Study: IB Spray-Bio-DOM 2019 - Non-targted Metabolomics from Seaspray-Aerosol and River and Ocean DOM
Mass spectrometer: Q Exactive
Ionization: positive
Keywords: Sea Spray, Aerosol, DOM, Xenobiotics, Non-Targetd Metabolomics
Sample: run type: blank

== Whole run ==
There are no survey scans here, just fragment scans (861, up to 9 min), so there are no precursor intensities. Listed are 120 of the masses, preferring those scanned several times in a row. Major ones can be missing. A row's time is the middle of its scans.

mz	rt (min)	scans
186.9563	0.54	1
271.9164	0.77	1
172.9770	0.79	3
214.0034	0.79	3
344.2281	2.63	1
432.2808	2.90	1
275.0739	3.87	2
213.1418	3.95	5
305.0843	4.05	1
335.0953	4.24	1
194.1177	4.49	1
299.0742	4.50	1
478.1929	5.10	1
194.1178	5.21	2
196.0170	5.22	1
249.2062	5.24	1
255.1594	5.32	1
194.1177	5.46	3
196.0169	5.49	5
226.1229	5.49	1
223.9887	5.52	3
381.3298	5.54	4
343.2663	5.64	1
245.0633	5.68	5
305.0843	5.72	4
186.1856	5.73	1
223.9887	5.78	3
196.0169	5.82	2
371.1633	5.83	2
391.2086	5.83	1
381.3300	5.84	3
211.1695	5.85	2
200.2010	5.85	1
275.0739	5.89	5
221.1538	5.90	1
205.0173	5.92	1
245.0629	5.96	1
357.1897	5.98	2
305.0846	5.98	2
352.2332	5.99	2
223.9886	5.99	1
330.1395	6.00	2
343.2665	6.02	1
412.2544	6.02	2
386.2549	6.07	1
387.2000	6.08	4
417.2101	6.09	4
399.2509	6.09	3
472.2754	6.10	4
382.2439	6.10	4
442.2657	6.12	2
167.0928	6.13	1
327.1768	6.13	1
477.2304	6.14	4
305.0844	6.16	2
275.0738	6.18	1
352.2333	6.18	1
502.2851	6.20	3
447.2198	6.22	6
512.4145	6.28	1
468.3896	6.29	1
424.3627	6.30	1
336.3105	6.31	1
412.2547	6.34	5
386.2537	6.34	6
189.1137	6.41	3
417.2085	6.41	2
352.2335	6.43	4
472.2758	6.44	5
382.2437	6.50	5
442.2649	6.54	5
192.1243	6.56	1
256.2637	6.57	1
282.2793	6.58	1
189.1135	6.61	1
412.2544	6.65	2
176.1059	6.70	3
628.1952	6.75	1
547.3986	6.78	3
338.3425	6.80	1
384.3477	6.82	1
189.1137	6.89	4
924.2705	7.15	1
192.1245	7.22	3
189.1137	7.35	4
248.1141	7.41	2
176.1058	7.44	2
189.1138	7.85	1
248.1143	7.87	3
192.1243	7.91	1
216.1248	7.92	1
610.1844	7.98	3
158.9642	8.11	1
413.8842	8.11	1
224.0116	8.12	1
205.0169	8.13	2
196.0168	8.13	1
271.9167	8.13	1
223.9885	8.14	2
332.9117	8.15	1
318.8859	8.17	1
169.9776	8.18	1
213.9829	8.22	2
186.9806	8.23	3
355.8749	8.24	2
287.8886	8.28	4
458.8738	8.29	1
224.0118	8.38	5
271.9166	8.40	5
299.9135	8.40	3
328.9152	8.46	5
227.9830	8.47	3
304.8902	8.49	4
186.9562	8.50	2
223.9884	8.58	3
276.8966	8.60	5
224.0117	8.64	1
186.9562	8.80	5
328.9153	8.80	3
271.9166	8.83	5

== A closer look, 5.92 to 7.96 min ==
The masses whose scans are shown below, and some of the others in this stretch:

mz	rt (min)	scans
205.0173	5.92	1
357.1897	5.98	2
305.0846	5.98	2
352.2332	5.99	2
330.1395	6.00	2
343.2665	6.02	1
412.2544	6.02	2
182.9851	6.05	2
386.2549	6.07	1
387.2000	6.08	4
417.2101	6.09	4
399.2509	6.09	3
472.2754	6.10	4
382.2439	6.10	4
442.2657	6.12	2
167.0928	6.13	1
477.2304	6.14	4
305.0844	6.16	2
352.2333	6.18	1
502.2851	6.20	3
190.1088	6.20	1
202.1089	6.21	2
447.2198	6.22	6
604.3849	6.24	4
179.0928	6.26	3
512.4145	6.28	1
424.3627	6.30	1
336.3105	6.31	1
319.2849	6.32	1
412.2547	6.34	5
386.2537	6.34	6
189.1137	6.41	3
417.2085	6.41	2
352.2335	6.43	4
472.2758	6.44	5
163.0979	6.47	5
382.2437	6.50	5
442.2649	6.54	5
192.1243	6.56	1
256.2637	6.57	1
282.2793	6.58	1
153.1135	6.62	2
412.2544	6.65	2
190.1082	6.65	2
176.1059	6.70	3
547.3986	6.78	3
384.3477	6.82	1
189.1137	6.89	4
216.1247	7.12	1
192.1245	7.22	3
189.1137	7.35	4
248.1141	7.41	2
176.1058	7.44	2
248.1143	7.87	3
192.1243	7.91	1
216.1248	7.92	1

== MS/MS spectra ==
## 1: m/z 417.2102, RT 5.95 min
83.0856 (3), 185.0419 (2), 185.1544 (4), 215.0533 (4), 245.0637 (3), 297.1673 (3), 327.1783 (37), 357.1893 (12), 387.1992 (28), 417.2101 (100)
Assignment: C18H34NaO9+; most likely C18H34O9 as [M+Na]+. No structure assigned. Another ion of the same compound would help confirm this. Estimated probability 0.88.
Peak formulas, by exact mass: 83.0856 = C6H11+; 185.0419 = C6H10NaO5+; 185.1544 = C11H21O2+; 215.0533 = C7H12NaO6+; 245.0637 = C8H14NaO7+; 297.1673 = C14H26NaO5+; 327.1783 = C15H28NaO6+ loss of C3H6O3; 357.1893 = C16H30NaO7+ loss of C2H4O2; 387.1992 = C17H32NaO8+ loss of CH2O; 417.2101 = C18H34NaO9+ (precursor)

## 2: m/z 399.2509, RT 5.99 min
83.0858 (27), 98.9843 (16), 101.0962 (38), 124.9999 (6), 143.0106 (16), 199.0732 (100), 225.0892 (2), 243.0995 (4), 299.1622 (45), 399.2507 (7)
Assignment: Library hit: Tri(butoxyethyl)phosphate; C18H39O7P; [M+H]+; CCCCOCCOP(=O)(OCCOCCCC)OCCOCCCC.
Peak formulas, by exact mass: 83.0858 = C6H11+; 98.9843 = H4O4P+; 101.0962 = C6H13O+; 124.9999 = C2H6O4P+; 143.0106 = C2H8O5P+; 199.0732 = C6H16O5P+; 225.0892 = C8H18O5P+; 243.0995 = C8H20O6P+; 299.1622 = C12H28O6P+; 399.2507 = C18H40O7P+ (precursor)

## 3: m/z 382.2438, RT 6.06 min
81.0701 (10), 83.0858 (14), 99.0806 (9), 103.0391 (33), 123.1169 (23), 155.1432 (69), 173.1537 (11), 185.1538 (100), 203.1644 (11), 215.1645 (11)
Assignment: C17H36NO8+; most likely C17H32O8 as [M+NH4]+. No structure assigned. Estimated probability 0.96.
Peak formulas, by exact mass: 81.0701 = C6H9+; 83.0858 = C6H11+; 99.0806 = C6H11O+; 103.0391 = C4H7O3+; 123.1169 = C9H15+; 155.1432 = C10H19O+; 173.1537 = C10H21O2+; 185.1538 = C11H21O2+; 203.1644 = C11H23O3+; 215.1645 = C12H23O3+

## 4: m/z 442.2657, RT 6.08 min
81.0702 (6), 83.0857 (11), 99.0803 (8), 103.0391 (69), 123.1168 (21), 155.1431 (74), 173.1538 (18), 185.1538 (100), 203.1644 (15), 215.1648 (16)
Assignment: C19H40NO10+; most likely C19H36O10 as [M+NH4]+. No structure assigned. Estimated probability 0.86.
Peak formulas, by exact mass: 81.0702 = C6H9+; 83.0857 = C6H11+; 99.0803 = C6H11O+; 103.0391 = C4H7O3+; 123.1168 = C9H15+; 155.1431 = C10H19O+; 173.1538 = C10H21O2+; 185.1538 = C11H21O2+; 203.1644 = C11H23O3+; 215.1648 = C12H23O3+

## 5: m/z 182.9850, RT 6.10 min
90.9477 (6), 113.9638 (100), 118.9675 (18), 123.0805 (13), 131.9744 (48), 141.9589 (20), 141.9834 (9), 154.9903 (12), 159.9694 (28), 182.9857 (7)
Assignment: Likely inorganic or metal-containing ion. A better scan would help confirm this. Estimated probability 0.78.

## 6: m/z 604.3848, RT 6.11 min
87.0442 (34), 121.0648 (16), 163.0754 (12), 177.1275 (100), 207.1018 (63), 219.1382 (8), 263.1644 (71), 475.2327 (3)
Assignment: [M+NH4]+ of C34H50O8, probably Cc1cc(CCC(=O)OCCOCCOCCOC(=O)CCc2cc(C)c(O)c(C(C)(C)C)c2)cc(C(C)(C)C)c1O. Estimated probability 0.85. Likely class: Benzene and substituted derivatives.
Possible structures for C34H50O8 [M+NH4]+ (probability): 0.85 Cc1cc(CCC(=O)OCCOCCOCCOC(=O)CCc2cc(C)c(O)c(C(C)(C)C)c2)cc(C(C)(C)C)c1O; 0.15 other
Peak formulas, by exact mass: 87.0442 = C4H7O2+; 121.0648 = C8H9O+; 163.0754 = C10H11O2+; 177.1275 = C12H17O+; 207.1018 = C12H15O3+; 219.1382 = C14H19O2+; 263.1644 = C16H23O3+

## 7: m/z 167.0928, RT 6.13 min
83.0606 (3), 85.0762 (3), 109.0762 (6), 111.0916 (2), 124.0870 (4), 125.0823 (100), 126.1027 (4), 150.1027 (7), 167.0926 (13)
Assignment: C7H11N4O+; most likely C7H10N4O as [M+H]+. No structure assigned. Estimated probability 0.91. Likely class: Organonitrogen compounds.
Possible structures for C7H10N4O [M+H]+ (probability): 0.09 CC(=O)Nc1nc(C)nc(C)n1 (in silico); 0.05 CC(=O)Nc1nnc(C)c(C)n1 (in silico); 0.04 N-(4-amino-2-methylpyrimidin-5-yl)acetamide, CC(=O)Nc1cnc(C)nc1N; 0.82 other
Peak formulas, by exact mass: 109.0762 = C6H9N2+ loss of CH2N2O; 125.0823 = C5H9N4+ loss of C2H2O; 167.0926 = C7H11N4O+ (precursor)

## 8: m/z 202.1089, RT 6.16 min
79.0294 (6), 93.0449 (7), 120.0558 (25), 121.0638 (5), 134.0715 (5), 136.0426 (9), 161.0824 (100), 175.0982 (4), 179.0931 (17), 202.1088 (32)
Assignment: Composition C10H12N5+; not identified further. Estimated probability 0.99.
Peak formulas, by exact mass: 79.0294 = C4H3N2+; 93.0449 = C5H5N2+; 120.0558 = C6H6N3+ loss of C4H6N2; 134.0715 = C7H8N3+ loss of C3H4N2; 161.0824 = C8H9N4+ loss of C2H3N; 202.1088 = C10H12N5+ (precursor)

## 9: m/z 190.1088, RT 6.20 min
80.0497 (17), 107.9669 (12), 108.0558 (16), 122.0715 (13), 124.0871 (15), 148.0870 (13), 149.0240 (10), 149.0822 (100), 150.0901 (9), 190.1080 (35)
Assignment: Composition C9H12N5+; not identified further. Estimated probability 0.99.
Peak formulas, by exact mass: 80.0497 = C5H6N+; 108.0558 = C5H6N3+ loss of C4H6N2; 122.0715 = C6H8N3+ loss of C3H4N2; 124.0871 = C6H10N3+ loss of C3H2N2; 148.0870 = C8H10N3+ loss of CH2N2; 149.0822 = C7H9N4+ loss of C2H3N; 190.1080 = C9H12N5+ (precursor)

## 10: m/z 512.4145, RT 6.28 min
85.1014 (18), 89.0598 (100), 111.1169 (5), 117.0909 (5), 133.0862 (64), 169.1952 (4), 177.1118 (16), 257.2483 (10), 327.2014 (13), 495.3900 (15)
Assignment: Likely Dodecylheptaglycol, CCCCCCCCCCCCOCCOCCOCCOCCOCCOCCOCCO or a close isomer (C26H54O8, [M+NH4]+). Estimated probability 0.70. Likely class: Organooxygen compounds.
Peak formulas, by exact mass: 85.1014 = C6H13+; 89.0598 = C4H9O2+; 111.1169 = C8H15+; 117.0909 = C6H13O2+; 133.0862 = C6H13O3+; 169.1952 = C12H25+; 177.1118 = C8H17O4+; 257.2483 = C16H33O2+; 327.2014 = C14H31O8+; 495.3900 = C26H55O8+ loss of NH3

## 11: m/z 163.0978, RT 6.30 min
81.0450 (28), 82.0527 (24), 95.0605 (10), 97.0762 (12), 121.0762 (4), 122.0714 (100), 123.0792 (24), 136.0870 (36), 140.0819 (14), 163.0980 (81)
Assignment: Composition C8H11N4+; not identified further. Estimated probability 1.00.
Peak formulas, by exact mass: 81.0450 = C4H5N2+ loss of C4H6N2; 95.0605 = C5H7N2+ loss of C3H4N2; 97.0762 = C5H9N2+ loss of C3H2N2; 122.0714 = C6H8N3+ loss of C2H3N; 123.0792 = C6H9N3+•; 136.0870 = C7H10N3+ loss of HCN; 163.0980 = C8H11N4+ (precursor)

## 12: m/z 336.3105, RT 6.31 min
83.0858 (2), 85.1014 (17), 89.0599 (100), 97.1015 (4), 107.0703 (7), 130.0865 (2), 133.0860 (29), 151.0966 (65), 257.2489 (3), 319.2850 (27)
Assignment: Likely Triethylene Glycol Monododecyl Ether, CCCCCCCCCCCCOCCOCCOCCO or a close isomer (C18H38O4, [M+NH4]+). Estimated probability 0.72. Likely class: Organooxygen compounds.
Peak formulas, by exact mass: 85.1014 = C6H13+; 107.0703 = C4H11O3+; 151.0966 = C6H15O4+; 319.2850 = C18H39O4+ loss of NH3

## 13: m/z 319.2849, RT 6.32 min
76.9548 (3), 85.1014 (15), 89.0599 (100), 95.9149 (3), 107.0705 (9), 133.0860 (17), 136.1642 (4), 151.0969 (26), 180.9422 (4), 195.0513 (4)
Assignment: Elutes with scan 12, and the two masses fit one molecule, C18H38O4, as [M+NH4]+ there and [M+H]+ here. Tentative: Triethylene Glycol Monododecyl Ether (C18H38O4, [M+H]+), CCCCCCCCCCCCOCCOCCOCCO, or a close isomer. The spectrum does not place double bonds or branches.
Peak formulas, by exact mass: 85.1014 = C6H13+; 107.0705 = C4H11O3+; 151.0969 = C6H15O4+

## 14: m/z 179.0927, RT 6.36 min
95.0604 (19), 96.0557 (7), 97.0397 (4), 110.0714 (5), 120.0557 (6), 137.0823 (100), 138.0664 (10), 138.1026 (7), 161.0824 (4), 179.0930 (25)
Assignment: Composition C8H11N4O+; not identified further. Estimated probability 0.96.
Peak formulas, by exact mass: 95.0604 = C5H7N2+ loss of C3H4N2O; 96.0557 = C4H6N3+ loss of C4H5NO; 97.0397 = C4H5N2O+ loss of C4H6N2; 110.0714 = C5H8N3+ loss of C3H3NO; 120.0557 = C6H6N3+ loss of C2H5NO; 137.0823 = C6H9N4+ loss of C2H2O; 138.0664 = C6H8N3O+ loss of C2H3N; 179.0930 = C8H11N4O+ (precursor)

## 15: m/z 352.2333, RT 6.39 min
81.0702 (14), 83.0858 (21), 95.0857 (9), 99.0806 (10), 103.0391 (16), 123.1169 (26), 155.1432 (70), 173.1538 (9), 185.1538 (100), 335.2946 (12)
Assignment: C16H34NO7+; most likely C16H30O7 as [M+NH4]+. No structure assigned. Estimated probability 0.99.
Peak formulas, by exact mass: 81.0702 = C6H9+; 83.0858 = C6H11+; 95.0857 = C7H11+; 99.0806 = C6H11O+; 103.0391 = C4H7O3+; 123.1169 = C9H15+; 155.1432 = C10H19O+; 173.1538 = C10H21O2+; 185.1538 = C11H21O2+

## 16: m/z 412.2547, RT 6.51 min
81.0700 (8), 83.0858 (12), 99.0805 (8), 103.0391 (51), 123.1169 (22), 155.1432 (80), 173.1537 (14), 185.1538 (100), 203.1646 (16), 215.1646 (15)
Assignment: C18H38NO9+; most likely C18H34O9 as [M+NH4]+. No structure assigned. Estimated probability 0.96.
Peak formulas, by exact mass: 81.0700 = C6H9+; 83.0858 = C6H11+; 99.0805 = C6H11O+; 103.0391 = C4H7O3+; 123.1169 = C9H15+; 155.1432 = C10H19O+; 173.1537 = C10H21O2+; 185.1538 = C11H21O2+; 203.1646 = C11H23O3+; 215.1646 = C12H23O3+

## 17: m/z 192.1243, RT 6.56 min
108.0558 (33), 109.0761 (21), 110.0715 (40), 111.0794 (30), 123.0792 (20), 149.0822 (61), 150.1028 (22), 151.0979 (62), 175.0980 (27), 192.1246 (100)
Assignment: Composition C9H14N5+; not identified further. Estimated probability 1.00.
Peak formulas, by exact mass: 108.0558 = C5H6N3+ loss of C4H8N2; 109.0761 = C6H9N2+ loss of C3H5N3; 110.0715 = C5H8N3+ loss of C4H6N2; 123.0792 = C6H9N3+•; 149.0822 = C7H9N4+ loss of C2H5N; 150.1028 = C8H12N3+ loss of CH2N2; 151.0979 = C7H11N4+ loss of C2H3N; 175.0980 = C9H11N4+ loss of NH3; 192.1246 = C9H14N5+ (precursor)

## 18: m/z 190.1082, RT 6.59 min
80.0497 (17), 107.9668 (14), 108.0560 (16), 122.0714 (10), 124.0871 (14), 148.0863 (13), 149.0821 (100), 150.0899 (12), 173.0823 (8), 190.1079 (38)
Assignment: Composition C9H12N5+; not identified further. Estimated probability 0.99.
Peak formulas, by exact mass: 80.0497 = C5H6N+; 108.0560 = C5H6N3+ loss of C4H6N2; 122.0714 = C6H8N3+ loss of C3H4N2; 124.0871 = C6H10N3+ loss of C3H2N2; 148.0863 = C8H10N3+ loss of CH2N2; 149.0821 = C7H9N4+ loss of C2H3N; 150.0899 = C7H10N4+•; 173.0823 = C9H9N4+ loss of NH3; 190.1079 = C9H12N5+ (precursor)

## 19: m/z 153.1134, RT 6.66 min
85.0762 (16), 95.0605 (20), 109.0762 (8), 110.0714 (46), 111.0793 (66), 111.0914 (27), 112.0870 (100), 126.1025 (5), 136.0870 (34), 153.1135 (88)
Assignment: Composition C7H13N4+; not identified further. Estimated probability 1.00.
Peak formulas, by exact mass: 85.0762 = C4H9N2+ loss of C3H4N2; 95.0605 = C5H7N2+ loss of C2H6N2; 109.0762 = C6H9N2+ loss of CH4N2; 110.0714 = C5H8N3+ loss of C2H5N; 111.0914 = C6H11N2+ loss of CH2N2; 112.0870 = C5H10N3+ loss of C2H3N; 126.1025 = C6H12N3+ loss of HCN; 136.0870 = C7H10N3+ loss of NH3; 153.1135 = C7H13N4+ (precursor)

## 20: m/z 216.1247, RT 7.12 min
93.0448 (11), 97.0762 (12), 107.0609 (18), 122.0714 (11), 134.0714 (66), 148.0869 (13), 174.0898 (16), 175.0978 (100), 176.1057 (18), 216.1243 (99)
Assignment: Composition C11H14N5+; not identified further. Estimated probability 1.00.
Peak formulas, by exact mass: 93.0448 = C5H5N2+; 97.0762 = C5H9N2+; 107.0609 = C6H7N2+; 122.0714 = C6H8N3+ loss of C5H6N2; 134.0714 = C7H8N3+ loss of C4H6N2; 148.0869 = C8H10N3+ loss of C3H4N2; 174.0898 = C9H10N4+•; 175.0978 = C9H11N4+ loss of C2H3N; 176.1057 = C9H12N4+•; 216.1243 = C11H14N5+ (precursor)

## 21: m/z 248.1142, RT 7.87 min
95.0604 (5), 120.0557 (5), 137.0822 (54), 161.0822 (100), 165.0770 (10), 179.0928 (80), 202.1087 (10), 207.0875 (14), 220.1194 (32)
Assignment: Best ion formula, uncertain: C11H14N5O2+. Estimated probability 0.61.
Peak formulas, by exact mass: 95.0604 = C5H7N2+; 120.0557 = C6H6N3+; 137.0822 = C6H9N4+; 161.0822 = C8H9N4+ loss of C3H5NO2; 165.0770 = C7H9N4O+ loss of C4H5NO; 179.0928 = C8H11N4O+ loss of C3H3NO; 202.1087 = C10H12N5+ loss of CH2O2; 207.0875 = C9H11N4O2+ loss of C2H3N; 220.1194 = C10H14N5O+ loss of CO

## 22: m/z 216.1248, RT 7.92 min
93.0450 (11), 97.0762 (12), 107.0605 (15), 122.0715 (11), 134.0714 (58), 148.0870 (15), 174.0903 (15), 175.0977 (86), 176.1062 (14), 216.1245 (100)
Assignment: Composition C11H14N5+; not identified further. Estimated probability 1.00.
Peak formulas, by exact mass: 93.0450 = C5H5N2+; 97.0762 = C5H9N2+; 107.0605 = C6H7N2+; 122.0715 = C6H8N3+ loss of C5H6N2; 134.0714 = C7H8N3+ loss of C4H6N2; 148.0870 = C8H10N3+ loss of C3H4N2; 174.0903 = C9H10N4+•; 175.0977 = C9H11N4+ loss of C2H3N; 176.1062 = C9H12N4+•; 216.1245 = C11H14N5+ (precursor)

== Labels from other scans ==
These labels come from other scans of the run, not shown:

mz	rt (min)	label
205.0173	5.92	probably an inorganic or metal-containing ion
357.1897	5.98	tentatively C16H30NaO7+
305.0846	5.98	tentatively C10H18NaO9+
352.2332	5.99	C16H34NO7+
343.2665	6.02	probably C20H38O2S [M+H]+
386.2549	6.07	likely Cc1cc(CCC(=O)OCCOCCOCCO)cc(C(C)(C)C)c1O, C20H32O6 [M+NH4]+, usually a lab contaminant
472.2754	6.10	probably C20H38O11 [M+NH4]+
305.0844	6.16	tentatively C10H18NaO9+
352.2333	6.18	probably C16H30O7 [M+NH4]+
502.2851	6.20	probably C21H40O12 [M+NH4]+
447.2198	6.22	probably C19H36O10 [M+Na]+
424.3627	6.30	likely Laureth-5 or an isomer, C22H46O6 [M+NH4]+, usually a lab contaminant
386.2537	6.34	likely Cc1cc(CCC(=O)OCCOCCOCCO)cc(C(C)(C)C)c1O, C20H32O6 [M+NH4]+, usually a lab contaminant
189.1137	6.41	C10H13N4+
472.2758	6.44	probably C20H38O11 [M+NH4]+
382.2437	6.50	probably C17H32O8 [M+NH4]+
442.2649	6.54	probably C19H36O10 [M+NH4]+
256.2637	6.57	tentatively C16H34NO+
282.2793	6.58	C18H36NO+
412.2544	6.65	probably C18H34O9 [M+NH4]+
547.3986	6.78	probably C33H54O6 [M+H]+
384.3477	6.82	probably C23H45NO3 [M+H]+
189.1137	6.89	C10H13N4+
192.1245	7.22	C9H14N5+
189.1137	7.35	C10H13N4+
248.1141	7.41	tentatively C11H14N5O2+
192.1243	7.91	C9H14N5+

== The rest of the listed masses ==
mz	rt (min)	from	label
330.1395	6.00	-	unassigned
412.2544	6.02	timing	probably [M+NH4]+ of the molecule that gives 417.2101 (C18H34O9)
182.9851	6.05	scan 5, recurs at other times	probably an inorganic or metal-containing ion (perhaps background, or a peak's tail)
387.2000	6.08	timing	probably [M+Na]+ of the molecule that gives 382.2439 (C17H32O8)
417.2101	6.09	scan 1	probably C18H34O9 [M+Na]+
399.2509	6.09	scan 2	putatively Tri(butoxyethyl)phosphate, C18H39O7P [M+H]+, usually a lab contaminant
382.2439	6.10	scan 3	probably C17H32O8 [M+NH4]+
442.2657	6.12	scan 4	probably C19H36O10 [M+NH4]+
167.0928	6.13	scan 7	probably C7H10N4O [M+H]+
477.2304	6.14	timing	probably [M+Na]+ of the molecule that gives 472.2754 (C20H38O11)
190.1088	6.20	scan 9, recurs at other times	C9H12N5+ (perhaps background, or a peak's tail)
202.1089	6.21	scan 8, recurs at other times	C10H12N5+ (perhaps background, or a peak's tail)
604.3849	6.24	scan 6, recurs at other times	likely Cc1cc(CCC(=O)OCCOCCOCCOC(=O)CCc2cc(C)c(O)c(C(C)(C)C)c2)cc(C(C)(C)C)c1O, C34H50O8 [M+NH4]+, usually a lab contaminant (perhaps background, or a peak's tail)
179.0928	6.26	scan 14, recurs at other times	C8H11N4O+ (perhaps background, or a peak's tail)
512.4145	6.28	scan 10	likely Dodecylheptaglycol or an isomer, C26H54O8 [M+NH4]+, usually a lab contaminant
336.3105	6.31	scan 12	likely Triethylene Glycol Monododecyl Ether or an isomer, C18H38O4 [M+NH4]+, usually a lab contaminant
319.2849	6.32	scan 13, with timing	probably [M+H]+ of the molecule that gives 336.3105 (likely Triethylene Glycol Monododecyl Ether or an isomer), usually a lab contaminant
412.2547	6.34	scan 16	probably C18H34O9 [M+NH4]+
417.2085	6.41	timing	probably [M+Na]+ of the molecule that gives 412.2547 (C18H34O9)
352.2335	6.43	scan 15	probably C16H30O7 [M+NH4]+
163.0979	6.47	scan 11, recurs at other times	C8H11N4+ (perhaps background, or a peak's tail)
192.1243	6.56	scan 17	C9H14N5+
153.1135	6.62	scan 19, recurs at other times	C7H13N4+ (perhaps background, or a peak's tail)
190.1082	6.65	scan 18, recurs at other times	C9H12N5+ (perhaps background, or a peak's tail)
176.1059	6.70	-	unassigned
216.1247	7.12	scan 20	C11H14N5+
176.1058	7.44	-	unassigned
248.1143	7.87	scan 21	tentatively C11H14N5O2+
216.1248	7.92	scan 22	C11H14N5+

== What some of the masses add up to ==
- At 6.09 min, 2 masses probably come from one molecule, C18H34O9: 417.2101 [M+Na]+ and 412.2544 [M+NH4]+.
- At 6.10 min, 2 masses probably come from one molecule, C20H38O11: 472.2754 [M+NH4]+ and 477.2304 [M+Na]+.
- At 6.10 min, 2 masses probably come from one molecule, C17H32O8: 382.2439 [M+NH4]+ and 387.2000 [M+Na]+.
- At 6.31 min, 2 masses probably come from one molecule, likely Triethylene Glycol Monododecyl Ether or an isomer (C18H38O4), usually a lab contaminant: 336.3105 [M+NH4]+ and 319.2849 [M+H]+.
- At 6.34 min, 2 masses probably come from one molecule, C18H34O9: 412.2547 [M+NH4]+ and 417.2085 [M+Na]+.